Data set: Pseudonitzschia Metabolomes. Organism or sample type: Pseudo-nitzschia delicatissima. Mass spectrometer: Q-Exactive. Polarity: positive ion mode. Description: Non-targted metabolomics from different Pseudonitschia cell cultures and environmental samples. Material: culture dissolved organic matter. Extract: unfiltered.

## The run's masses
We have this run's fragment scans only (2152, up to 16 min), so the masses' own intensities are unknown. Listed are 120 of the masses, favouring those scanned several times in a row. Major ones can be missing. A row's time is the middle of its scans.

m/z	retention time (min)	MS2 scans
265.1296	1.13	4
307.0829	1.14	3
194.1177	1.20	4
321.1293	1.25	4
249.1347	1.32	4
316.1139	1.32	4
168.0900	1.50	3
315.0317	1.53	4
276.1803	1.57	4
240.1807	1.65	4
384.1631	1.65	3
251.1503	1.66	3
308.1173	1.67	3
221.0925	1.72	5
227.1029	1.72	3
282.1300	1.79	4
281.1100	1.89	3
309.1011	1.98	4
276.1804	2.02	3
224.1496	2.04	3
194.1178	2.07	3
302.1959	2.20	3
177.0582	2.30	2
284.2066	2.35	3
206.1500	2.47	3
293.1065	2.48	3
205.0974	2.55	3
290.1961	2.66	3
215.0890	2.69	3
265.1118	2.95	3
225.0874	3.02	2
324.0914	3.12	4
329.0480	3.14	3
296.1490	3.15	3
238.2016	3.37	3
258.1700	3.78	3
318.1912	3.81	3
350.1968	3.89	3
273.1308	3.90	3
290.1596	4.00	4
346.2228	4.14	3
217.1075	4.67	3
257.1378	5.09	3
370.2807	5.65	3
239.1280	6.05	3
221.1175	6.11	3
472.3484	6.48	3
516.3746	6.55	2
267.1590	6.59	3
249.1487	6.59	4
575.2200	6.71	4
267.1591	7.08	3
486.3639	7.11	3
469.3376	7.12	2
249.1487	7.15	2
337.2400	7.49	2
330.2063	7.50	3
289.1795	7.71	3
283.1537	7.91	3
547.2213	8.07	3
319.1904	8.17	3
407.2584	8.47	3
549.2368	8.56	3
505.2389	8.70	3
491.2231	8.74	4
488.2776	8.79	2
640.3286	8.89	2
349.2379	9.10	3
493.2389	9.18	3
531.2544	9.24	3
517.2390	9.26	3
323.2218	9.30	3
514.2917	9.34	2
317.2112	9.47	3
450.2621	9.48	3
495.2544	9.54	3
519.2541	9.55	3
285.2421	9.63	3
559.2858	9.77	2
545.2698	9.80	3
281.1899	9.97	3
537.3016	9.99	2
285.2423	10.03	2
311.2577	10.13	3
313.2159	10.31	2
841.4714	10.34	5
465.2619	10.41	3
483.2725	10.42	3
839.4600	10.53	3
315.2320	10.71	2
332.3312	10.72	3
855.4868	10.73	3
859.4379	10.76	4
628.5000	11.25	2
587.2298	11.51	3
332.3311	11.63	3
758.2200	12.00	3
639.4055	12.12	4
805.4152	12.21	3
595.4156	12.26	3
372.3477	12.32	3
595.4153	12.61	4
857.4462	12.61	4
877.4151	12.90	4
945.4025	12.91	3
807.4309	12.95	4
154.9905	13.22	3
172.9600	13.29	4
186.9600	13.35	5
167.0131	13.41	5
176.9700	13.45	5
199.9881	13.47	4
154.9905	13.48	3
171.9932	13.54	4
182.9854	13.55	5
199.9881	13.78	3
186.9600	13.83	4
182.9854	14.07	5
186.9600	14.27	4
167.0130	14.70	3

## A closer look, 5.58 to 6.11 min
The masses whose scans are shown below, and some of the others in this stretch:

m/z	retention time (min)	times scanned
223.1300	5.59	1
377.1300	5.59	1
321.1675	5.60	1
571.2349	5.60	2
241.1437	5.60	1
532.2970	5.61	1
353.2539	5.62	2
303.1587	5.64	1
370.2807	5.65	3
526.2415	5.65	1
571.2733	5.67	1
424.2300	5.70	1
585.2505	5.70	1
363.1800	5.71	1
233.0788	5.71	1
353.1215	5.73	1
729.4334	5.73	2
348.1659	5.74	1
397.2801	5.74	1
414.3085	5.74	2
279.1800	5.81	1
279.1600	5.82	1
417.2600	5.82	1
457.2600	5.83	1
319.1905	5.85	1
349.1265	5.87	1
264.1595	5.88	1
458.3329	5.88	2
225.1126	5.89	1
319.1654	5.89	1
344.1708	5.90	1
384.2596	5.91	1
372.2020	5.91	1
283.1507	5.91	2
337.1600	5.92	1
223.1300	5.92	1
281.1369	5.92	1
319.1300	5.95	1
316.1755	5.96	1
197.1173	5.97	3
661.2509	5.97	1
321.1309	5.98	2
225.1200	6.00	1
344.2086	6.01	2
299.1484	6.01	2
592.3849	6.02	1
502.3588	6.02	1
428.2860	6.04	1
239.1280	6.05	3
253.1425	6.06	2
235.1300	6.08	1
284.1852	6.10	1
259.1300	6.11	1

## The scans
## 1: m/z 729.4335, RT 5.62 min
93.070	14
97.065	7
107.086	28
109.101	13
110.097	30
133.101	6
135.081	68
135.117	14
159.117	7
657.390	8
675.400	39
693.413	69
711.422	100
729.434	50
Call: Likely formula C40H60N2O10 ([M+H]+, ion C40H61N2O10+).
Peak assignments: 729.434: precursor | 711.422: C40H59N2O9+ loss of H2O | 693.413: C40H57N2O8+ loss of 2 H2O | 675.400: C40H55N2O7+ loss of 3 H2O | 657.390: C40H53N2O6+ | 159.117: C12H15+ | 135.117: C10H15+ | 135.081: C9H11O+ | 133.101: C10H13+ | 110.097: C7H12N+ | 109.101: C8H13+ | 107.086: C8H11+ | 97.065: C6H9O+ | 93.070: C7H9+

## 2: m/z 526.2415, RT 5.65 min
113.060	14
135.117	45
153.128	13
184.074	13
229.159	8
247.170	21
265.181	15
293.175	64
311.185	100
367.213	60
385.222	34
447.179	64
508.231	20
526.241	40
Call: Ranked ion formulas (unconfirmed): C27H37NNaO8+, score 0.70. If right, neutral C27H37NO8, [M+Na]+. If C27H37NNaO8+: fragments: 508.231 C27H35NNaO7+, 385.222 C20H33O7+, 367.213 C20H31O6+, 311.185 C17H27O5+, 293.175 C17H25O4+, 265.181 C16H25O3+, 247.170 C16H23O2+, 229.159 C16H21O+, 153.128 C10H17O+, 135.117 C10H15+, 113.060 C6H9O2+. Losses from the precursor: H2O to 508.231.

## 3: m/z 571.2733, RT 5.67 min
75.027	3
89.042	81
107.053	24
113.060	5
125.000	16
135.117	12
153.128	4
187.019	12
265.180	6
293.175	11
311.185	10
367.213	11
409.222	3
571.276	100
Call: By mass alone: 135.117 C10H15+, 113.060 C6H9O2+.

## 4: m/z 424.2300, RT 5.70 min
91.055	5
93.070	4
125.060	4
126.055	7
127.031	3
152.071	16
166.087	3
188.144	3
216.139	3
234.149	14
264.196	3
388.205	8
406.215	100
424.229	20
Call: By mass alone: 152.071 C8H10NO2+, 126.055 C6H8NO2+, 91.055 C7H7+.

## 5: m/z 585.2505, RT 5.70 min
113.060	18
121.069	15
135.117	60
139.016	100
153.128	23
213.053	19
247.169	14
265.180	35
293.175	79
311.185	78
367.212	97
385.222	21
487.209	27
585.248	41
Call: By mass alone: 153.128 C10H17O+, 135.117 C10H15+, 113.060 C6H9O2+.

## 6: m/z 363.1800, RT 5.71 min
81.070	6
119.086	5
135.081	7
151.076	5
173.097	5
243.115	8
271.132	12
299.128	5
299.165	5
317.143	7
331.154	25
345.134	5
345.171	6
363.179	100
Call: Likely formula C20H26O6 ([M+H]+, ion C20H27O6+).
Peak assignments: 363.179: precursor | 345.171: C20H25O5+ loss of H2O | 331.154: C19H23O5+ loss of CH4O | 299.165: C19H23O3+ loss of CH2O2 + H2O | 299.128: C18H19O4+ | 173.097: C12H13O+ | 151.076: C9H11O2+ | 135.081: C9H11O+ | 119.086: C9H11+ | 81.070: C6H9+
Candidates for C20H26O6 [M+H]+, with the chance of each: Enmein, C=C1C(=O)C23CC1CCC2C12COC(O)C1C(C)(C)C(O)CC2OC3=O 20% | Norcembrene 5, C=C(C)C1CC=C(C(=O)OC)CC(=O)CC2(C)CC(=O)C(CC(=O)C1)O2 6% | C=C(C)C1CCC=C(C(=O)OC)CC(=O)CC2(C)CC(=O)C(CC1=O)O2 6% | other 68%

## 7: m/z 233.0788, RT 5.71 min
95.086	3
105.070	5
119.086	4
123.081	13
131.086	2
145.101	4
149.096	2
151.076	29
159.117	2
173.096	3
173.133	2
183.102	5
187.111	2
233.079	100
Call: Ion formula probably C11H14NaO4+.
Peak assignments: 233.079: precursor | 151.076: C9H11O2+ loss of C2H3NaO2 | 149.096: C10H13O+ loss of CHNaO3 | 131.086: C10H11+ | 123.081: C8H11O+ | 119.086: C9H11+ | 105.070: C8H9+ | 95.086: C7H11+

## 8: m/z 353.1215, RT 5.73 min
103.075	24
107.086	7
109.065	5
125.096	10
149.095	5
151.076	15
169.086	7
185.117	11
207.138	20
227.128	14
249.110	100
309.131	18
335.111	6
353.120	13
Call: Ion formula probably C15H22NaO8+.
Peak assignments: 353.120: precursor | 335.111: C15H20NaO7+ loss of H2O | 309.131: C14H22NaO6+ loss of CO2 | 249.110: C12H18NaO4+ | 227.128: C12H19O4+ | 207.138: C13H19O2+ | 185.117: C10H17O3+ | 169.086: C9H13O3+ | 151.076: C9H11O2+ | 149.095: C10H13O+ | 125.096: C8H13O+ | 109.065: C7H9O+ | 107.086: C8H11+ | 103.075: C5H11O2+

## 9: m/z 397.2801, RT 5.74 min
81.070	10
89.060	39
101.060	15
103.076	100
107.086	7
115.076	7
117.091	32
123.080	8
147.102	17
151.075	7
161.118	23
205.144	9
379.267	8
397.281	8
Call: Likely formula C19H40O8 ([M+H]+, ion C19H41O8+).
Peak assignments: 397.281: precursor | 205.144: C10H21O4+ | 161.118: C8H17O3+ | 151.075: C9H11O2+ | 147.102: C7H15O3+ | 123.080: C8H11O+ | 117.091: C6H13O2+ | 115.076: C6H11O2+ | 107.086: C8H11+ | 103.076: C5H11O2+ | 101.060: C5H9O2+ | 89.060: C4H9O2+ | 81.070: C6H9+

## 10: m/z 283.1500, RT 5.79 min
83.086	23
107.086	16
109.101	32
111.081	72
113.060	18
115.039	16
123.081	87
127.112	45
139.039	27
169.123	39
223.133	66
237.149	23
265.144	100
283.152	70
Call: By mass alone: 169.123 C10H17O2+, 127.112 C8H15O+, 115.039 C5H7O3+, 113.060 C6H9O2+, 111.081 C7H11O+, 109.101 C8H13+, 107.086 C8H11+, 83.086 C6H11+.

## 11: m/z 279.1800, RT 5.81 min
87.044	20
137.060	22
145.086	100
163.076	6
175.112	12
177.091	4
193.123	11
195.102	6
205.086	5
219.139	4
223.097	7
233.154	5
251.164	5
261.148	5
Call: Likely formula C13H26O6 ([M+H]+, ion C13H27O6+).
Peak assignments: 195.102: C11H15O3+ | 193.123: C12H17O2+ | 177.091: C11H13O2+ | 175.112: C12H15O+ | 163.076: C10H11O2+ | 145.086: C7H13O3+ | 137.060: C8H9O2+ | 87.044: C4H7O2+

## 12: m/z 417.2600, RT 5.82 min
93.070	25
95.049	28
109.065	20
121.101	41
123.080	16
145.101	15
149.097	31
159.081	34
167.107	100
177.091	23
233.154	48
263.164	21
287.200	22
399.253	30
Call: Ranked ion formulas (unconfirmed): C23H38NaO5+, score 0.41. By mass alone: 167.107 C10H15O2+, 149.097 C10H13O+, 145.101 C11H13+, 123.080 C8H11O+, 121.101 C9H13+, 109.065 C7H9O+, 95.049 C6H7O+, 93.070 C7H9+.

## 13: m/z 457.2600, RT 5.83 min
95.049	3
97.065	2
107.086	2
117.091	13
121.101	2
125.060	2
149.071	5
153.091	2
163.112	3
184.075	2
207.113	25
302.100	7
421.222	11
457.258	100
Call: By mass alone: 163.112 C11H15O+, 153.091 C9H13O2+, 125.060 C7H9O2+, 121.101 C9H13+, 117.091 C6H13O2+, 107.086 C8H11+, 97.065 C6H9O+, 95.049 C6H7O+.

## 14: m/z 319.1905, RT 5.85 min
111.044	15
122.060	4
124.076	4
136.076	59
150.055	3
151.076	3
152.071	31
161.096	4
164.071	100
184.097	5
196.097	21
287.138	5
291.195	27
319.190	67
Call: The ion is C19H27O4+. A better scan would help confirm this. Some main peaks are unassigned, so the spectrum may be mixed.

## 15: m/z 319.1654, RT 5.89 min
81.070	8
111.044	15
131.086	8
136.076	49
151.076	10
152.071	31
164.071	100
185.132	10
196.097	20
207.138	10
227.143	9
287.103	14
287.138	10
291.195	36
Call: By mass alone: 152.071 C8H10NO2+, 151.076 C9H11O2+, 136.076 C8H10NO+, 131.086 C10H11+, 111.044 C6H7O2+, 81.070 C6H9+. Possible markers: 136.076 (tyrosine immonium).

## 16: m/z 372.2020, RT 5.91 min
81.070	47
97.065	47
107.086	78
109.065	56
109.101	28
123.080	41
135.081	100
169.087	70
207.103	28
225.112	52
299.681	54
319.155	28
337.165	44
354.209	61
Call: Ion formula probably C18H30NO7+.
Peak assignments: 337.165: C18H25O6+ loss of H2O + NH3 | 319.155: C18H23O5+ loss of 2 H2O + NH3 | 225.112: C12H17O4+ | 207.103: C12H15O3+ | 169.087: C9H13O3+ | 135.081: C9H11O+ | 123.080: C8H11O+ | 109.101: C8H13+ | 109.065: C7H9O+ | 107.086: C8H11+ | 97.065: C6H9O+ | 81.070: C6H9+

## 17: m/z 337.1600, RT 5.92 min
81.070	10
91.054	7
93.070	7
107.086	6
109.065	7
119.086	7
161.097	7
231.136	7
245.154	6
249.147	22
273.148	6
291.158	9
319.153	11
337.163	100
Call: Ion formula probably C16H26NaO6+.
Peak assignments: 337.163: precursor | 319.153: C16H24NaO5+ loss of H2O | 291.158: C15H24NaO4+ loss of CH2O2 | 249.147: C13H22NaO3+ loss of C3H4O3 | 245.154: C16H21O2+ | 231.136: C13H20NaO2+ | 161.097: C11H13O+ | 119.086: C9H11+ | 109.065: C7H9O+ | 107.086: C8H11+ | 93.070: C7H9+ | 91.054: C7H7+ | 81.070: C6H9+

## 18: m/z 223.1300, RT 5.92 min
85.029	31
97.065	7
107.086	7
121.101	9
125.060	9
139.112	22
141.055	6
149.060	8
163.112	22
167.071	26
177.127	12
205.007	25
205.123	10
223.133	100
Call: By mass alone: 139.112 C9H15O+, 97.065 C6H9O+, 85.029 C4H5O2+.

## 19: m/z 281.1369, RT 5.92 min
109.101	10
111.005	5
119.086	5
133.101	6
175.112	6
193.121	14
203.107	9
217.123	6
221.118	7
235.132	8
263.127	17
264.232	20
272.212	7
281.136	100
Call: Ion formula probably C13H22NaO5+. A better scan would help confirm this.
Peak assignments: 281.136: precursor | 263.127: C13H20NaO4+ loss of H2O | 221.118: C13H17O3+ | 203.107: C13H15O2+ | 193.121: C10H18NaO2+ loss of C3H4O3 | 175.112: C12H15O+ | 133.101: C10H13+ | 119.086: C9H11+ | 111.005: C3H4NaO3+ | 109.101: C8H13+

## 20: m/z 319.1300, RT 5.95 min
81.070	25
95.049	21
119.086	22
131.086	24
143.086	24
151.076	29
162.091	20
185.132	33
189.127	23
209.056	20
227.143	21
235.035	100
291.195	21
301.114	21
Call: By mass alone: 143.086 C11H11+, 131.086 C10H11+, 119.086 C9H11+, 95.049 C6H7O+, 81.070 C6H9+.

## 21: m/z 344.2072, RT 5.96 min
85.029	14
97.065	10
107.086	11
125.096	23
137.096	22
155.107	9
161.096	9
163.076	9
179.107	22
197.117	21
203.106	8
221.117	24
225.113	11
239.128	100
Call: Likely formula C17H26O6 ([M+NH4]+, ion C17H30NO6+).
Peak assignments: 239.128: C13H19O4+ | 225.113: C12H17O4+ | 197.117: C11H17O3+ | 179.107: C11H15O2+ | 163.076: C10H11O2+ | 161.096: C11H13O+ | 155.107: C9H15O2+ | 137.096: C9H13O+ | 125.096: C8H13O+ | 107.086: C8H11+ | 97.065: C6H9O+ | 85.029: C4H5O2+

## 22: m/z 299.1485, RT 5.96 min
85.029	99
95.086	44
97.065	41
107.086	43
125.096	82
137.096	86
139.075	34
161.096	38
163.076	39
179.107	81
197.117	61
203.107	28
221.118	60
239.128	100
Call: Likely formula C15H22O6 ([M+H]+, ion C15H23O6+).
Peak assignments: 239.128: C13H19O4+ loss of C2H4O2 | 221.118: C13H17O3+ loss of C2H6O3 | 203.107: C13H15O2+ | 197.117: C11H17O3+ | 179.107: C11H15O2+ | 163.076: C10H11O2+ | 161.096: C11H13O+ | 139.075: C8H11O2+ | 137.096: C9H13O+ | 125.096: C8H13O+ | 107.086: C8H11+ | 97.065: C6H9O+ | 95.086: C7H11+ | 85.029: C4H5O2+

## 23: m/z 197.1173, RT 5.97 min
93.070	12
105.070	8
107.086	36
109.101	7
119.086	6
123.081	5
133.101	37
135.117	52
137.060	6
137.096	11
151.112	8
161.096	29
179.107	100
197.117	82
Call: Neutral formula C11H16O3 ([M+H]+); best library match Loliolide, SMILES CC1(C)CC(O)CC2(C)OC(=O)C=C12.
Peak assignments: 197.117: precursor | 179.107: C11H15O2+ loss of H2O | 161.096: C11H13O+ loss of 2 H2O | 151.112: C10H15O+ loss of CH2O2 | 137.096: C9H13O+ loss of C2H4O2 | 137.060: C8H9O2+ loss of C3H8O | 135.117: C10H15+ loss of CH2O3 | 133.101: C10H13+ loss of CH2O2 + H2O | 123.081: C8H11O+ loss of C3H6O2 | 119.086: C9H11+ loss of C2H6O3 | 109.101: C8H13+ loss of C3H4O3 | 107.086: C8H11+ loss of C3H6O3 | 105.070: C8H9+ loss of C3H8O3 | 93.070: C7H9+

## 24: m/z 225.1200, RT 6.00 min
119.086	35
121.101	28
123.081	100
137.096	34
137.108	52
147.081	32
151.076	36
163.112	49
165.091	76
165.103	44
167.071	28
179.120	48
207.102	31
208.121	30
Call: By mass alone: 163.112 C11H15O+.

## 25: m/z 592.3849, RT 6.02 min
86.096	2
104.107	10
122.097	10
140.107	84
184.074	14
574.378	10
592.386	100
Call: Ion formula probably C33H54NO8+. A better scan would help confirm this.
Peak assignments: 592.386: precursor | 140.107: C8H14NO+ | 122.097: C8H12N+ | 104.107: C5H14NO+

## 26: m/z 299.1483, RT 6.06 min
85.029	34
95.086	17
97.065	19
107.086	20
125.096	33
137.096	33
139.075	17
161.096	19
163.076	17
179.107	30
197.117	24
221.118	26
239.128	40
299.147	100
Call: Ranked ion formulas (unconfirmed): C15H23O6+, score 0.86. If right, neutral C15H22O6, [M+H]+. If C15H23O6+: peaks explained: 239.128 C13H19O4+, 221.118 C13H17O3+, 197.117 C11H17O3+, 179.107 C11H15O2+, 163.076 C10H11O2+, 161.096 C11H13O+, 139.075 C8H11O2+, 137.096 C9H13O+, 125.096 C8H13O+, 107.086 C8H11+, 97.065 C6H9O+, 95.086 C7H11+, 85.029 C4H5O2+. Losses from the precursor: C2H4O2 to 239.128, C6H10O5 to 137.096.

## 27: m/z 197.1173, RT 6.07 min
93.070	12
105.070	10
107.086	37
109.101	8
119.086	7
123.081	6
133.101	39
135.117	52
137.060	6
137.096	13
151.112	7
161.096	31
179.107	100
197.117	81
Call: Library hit: Loliolide; C11H16O3; [M+H]+; CC1(C)CC(O)CC2(C)OC(=O)C=C12. Isomers are not excluded.
Peak assignments: 197.117: precursor | 179.107: C11H15O2+ loss of H2O | 161.096: C11H13O+ loss of 2 H2O | 151.112: C10H15O+ loss of CH2O2 | 137.096: C9H13O+ loss of C2H4O2 | 137.060: C8H9O2+ loss of C3H8O | 135.117: C10H15+ loss of CH2O3 | 133.101: C10H13+ loss of CH2O2 + H2O | 123.081: C8H11O+ loss of C3H6O2 | 119.086: C9H11+ loss of C2H6O3 | 109.101: C8H13+ loss of C3H4O3 | 107.086: C8H11+ loss of C3H6O3 | 105.070: C8H9+ loss of C3H8O3 | 93.070: C7H9+

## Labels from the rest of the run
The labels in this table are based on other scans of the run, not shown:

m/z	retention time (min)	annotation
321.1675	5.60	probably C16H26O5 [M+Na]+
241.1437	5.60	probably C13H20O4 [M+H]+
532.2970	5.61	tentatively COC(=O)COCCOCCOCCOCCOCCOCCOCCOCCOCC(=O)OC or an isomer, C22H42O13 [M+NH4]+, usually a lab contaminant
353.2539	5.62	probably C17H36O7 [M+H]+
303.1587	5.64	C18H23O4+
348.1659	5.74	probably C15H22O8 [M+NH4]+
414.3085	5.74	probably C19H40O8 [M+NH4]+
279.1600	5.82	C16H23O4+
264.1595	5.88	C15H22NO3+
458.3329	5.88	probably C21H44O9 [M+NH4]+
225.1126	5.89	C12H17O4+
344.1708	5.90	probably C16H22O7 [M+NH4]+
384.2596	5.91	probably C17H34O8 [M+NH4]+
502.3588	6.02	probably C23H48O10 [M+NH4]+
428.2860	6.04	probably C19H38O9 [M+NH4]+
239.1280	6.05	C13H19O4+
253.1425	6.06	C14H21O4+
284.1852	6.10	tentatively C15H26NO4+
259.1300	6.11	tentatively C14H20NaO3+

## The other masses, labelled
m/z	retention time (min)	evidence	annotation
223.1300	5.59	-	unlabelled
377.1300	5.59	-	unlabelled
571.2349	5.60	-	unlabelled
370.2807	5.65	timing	probably [M+NH4]+ of the molecule that gives 353.2539 (C17H36O7)
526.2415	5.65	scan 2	unlabelled
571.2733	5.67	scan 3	unlabelled
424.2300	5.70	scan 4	unlabelled
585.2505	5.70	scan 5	unlabelled
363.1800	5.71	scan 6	probably C20H26O6 [M+H]+
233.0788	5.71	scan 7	tentatively C11H14NaO4+
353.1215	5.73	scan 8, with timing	probably [M+Na]+ of the molecule that gives 348.1659 (C15H22O8)
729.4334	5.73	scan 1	probably C40H60N2O10 [M+H]+
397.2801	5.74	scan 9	probably C19H40O8 [M+H]+
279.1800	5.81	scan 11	probably C13H26O6 [M+H]+
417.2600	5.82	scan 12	unlabelled
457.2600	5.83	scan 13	unlabelled
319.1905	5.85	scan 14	probably C19H27O4+ (the spectrum may be mixed)
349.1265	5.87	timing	probably [M+Na]+ of the molecule that gives 344.1708 (C16H22O7)
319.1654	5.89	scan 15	unlabelled
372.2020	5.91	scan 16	tentatively C18H30NO7+
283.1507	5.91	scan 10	unlabelled
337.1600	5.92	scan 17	tentatively C16H26NaO6+
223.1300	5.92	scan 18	unlabelled
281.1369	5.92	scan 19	tentatively C13H22NaO5+
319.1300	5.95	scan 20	unlabelled
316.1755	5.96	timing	probably [M+NH4]+ of the molecule that gives 299.1484 (C15H22O6)
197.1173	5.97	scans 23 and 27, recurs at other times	putatively Loliolide, C11H16O3 [M+H]+ (perhaps background, or a peak's tail)
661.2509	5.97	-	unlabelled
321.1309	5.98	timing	probably [M+Na]+ of the molecule that gives 299.1484 (C15H22O6)
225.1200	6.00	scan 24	unlabelled
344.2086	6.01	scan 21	probably C17H26O6 [M+NH4]+
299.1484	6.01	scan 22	probably C15H22O6 [M+H]+
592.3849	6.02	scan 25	tentatively C33H54NO8+
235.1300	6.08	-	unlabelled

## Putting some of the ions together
- At 5.62 min, 2 masses probably come from one molecule, C17H36O7: 353.2539 [M+H]+ and 370.2807 [M+NH4]+.
- At 5.74 min, 2 masses probably come from one molecule, C15H22O8: 348.1659 [M+NH4]+ and 353.1215 [M+Na]+.
- At 5.90 min, 2 masses probably come from one molecule, C16H22O7: 344.1708 [M+NH4]+ and 349.1265 [M+Na]+.
- At 6.01 min, 3 masses probably come from one molecule, C15H22O6: 299.1484 [M+H]+, 321.1309 [M+Na]+ and 316.1755 [M+NH4]+.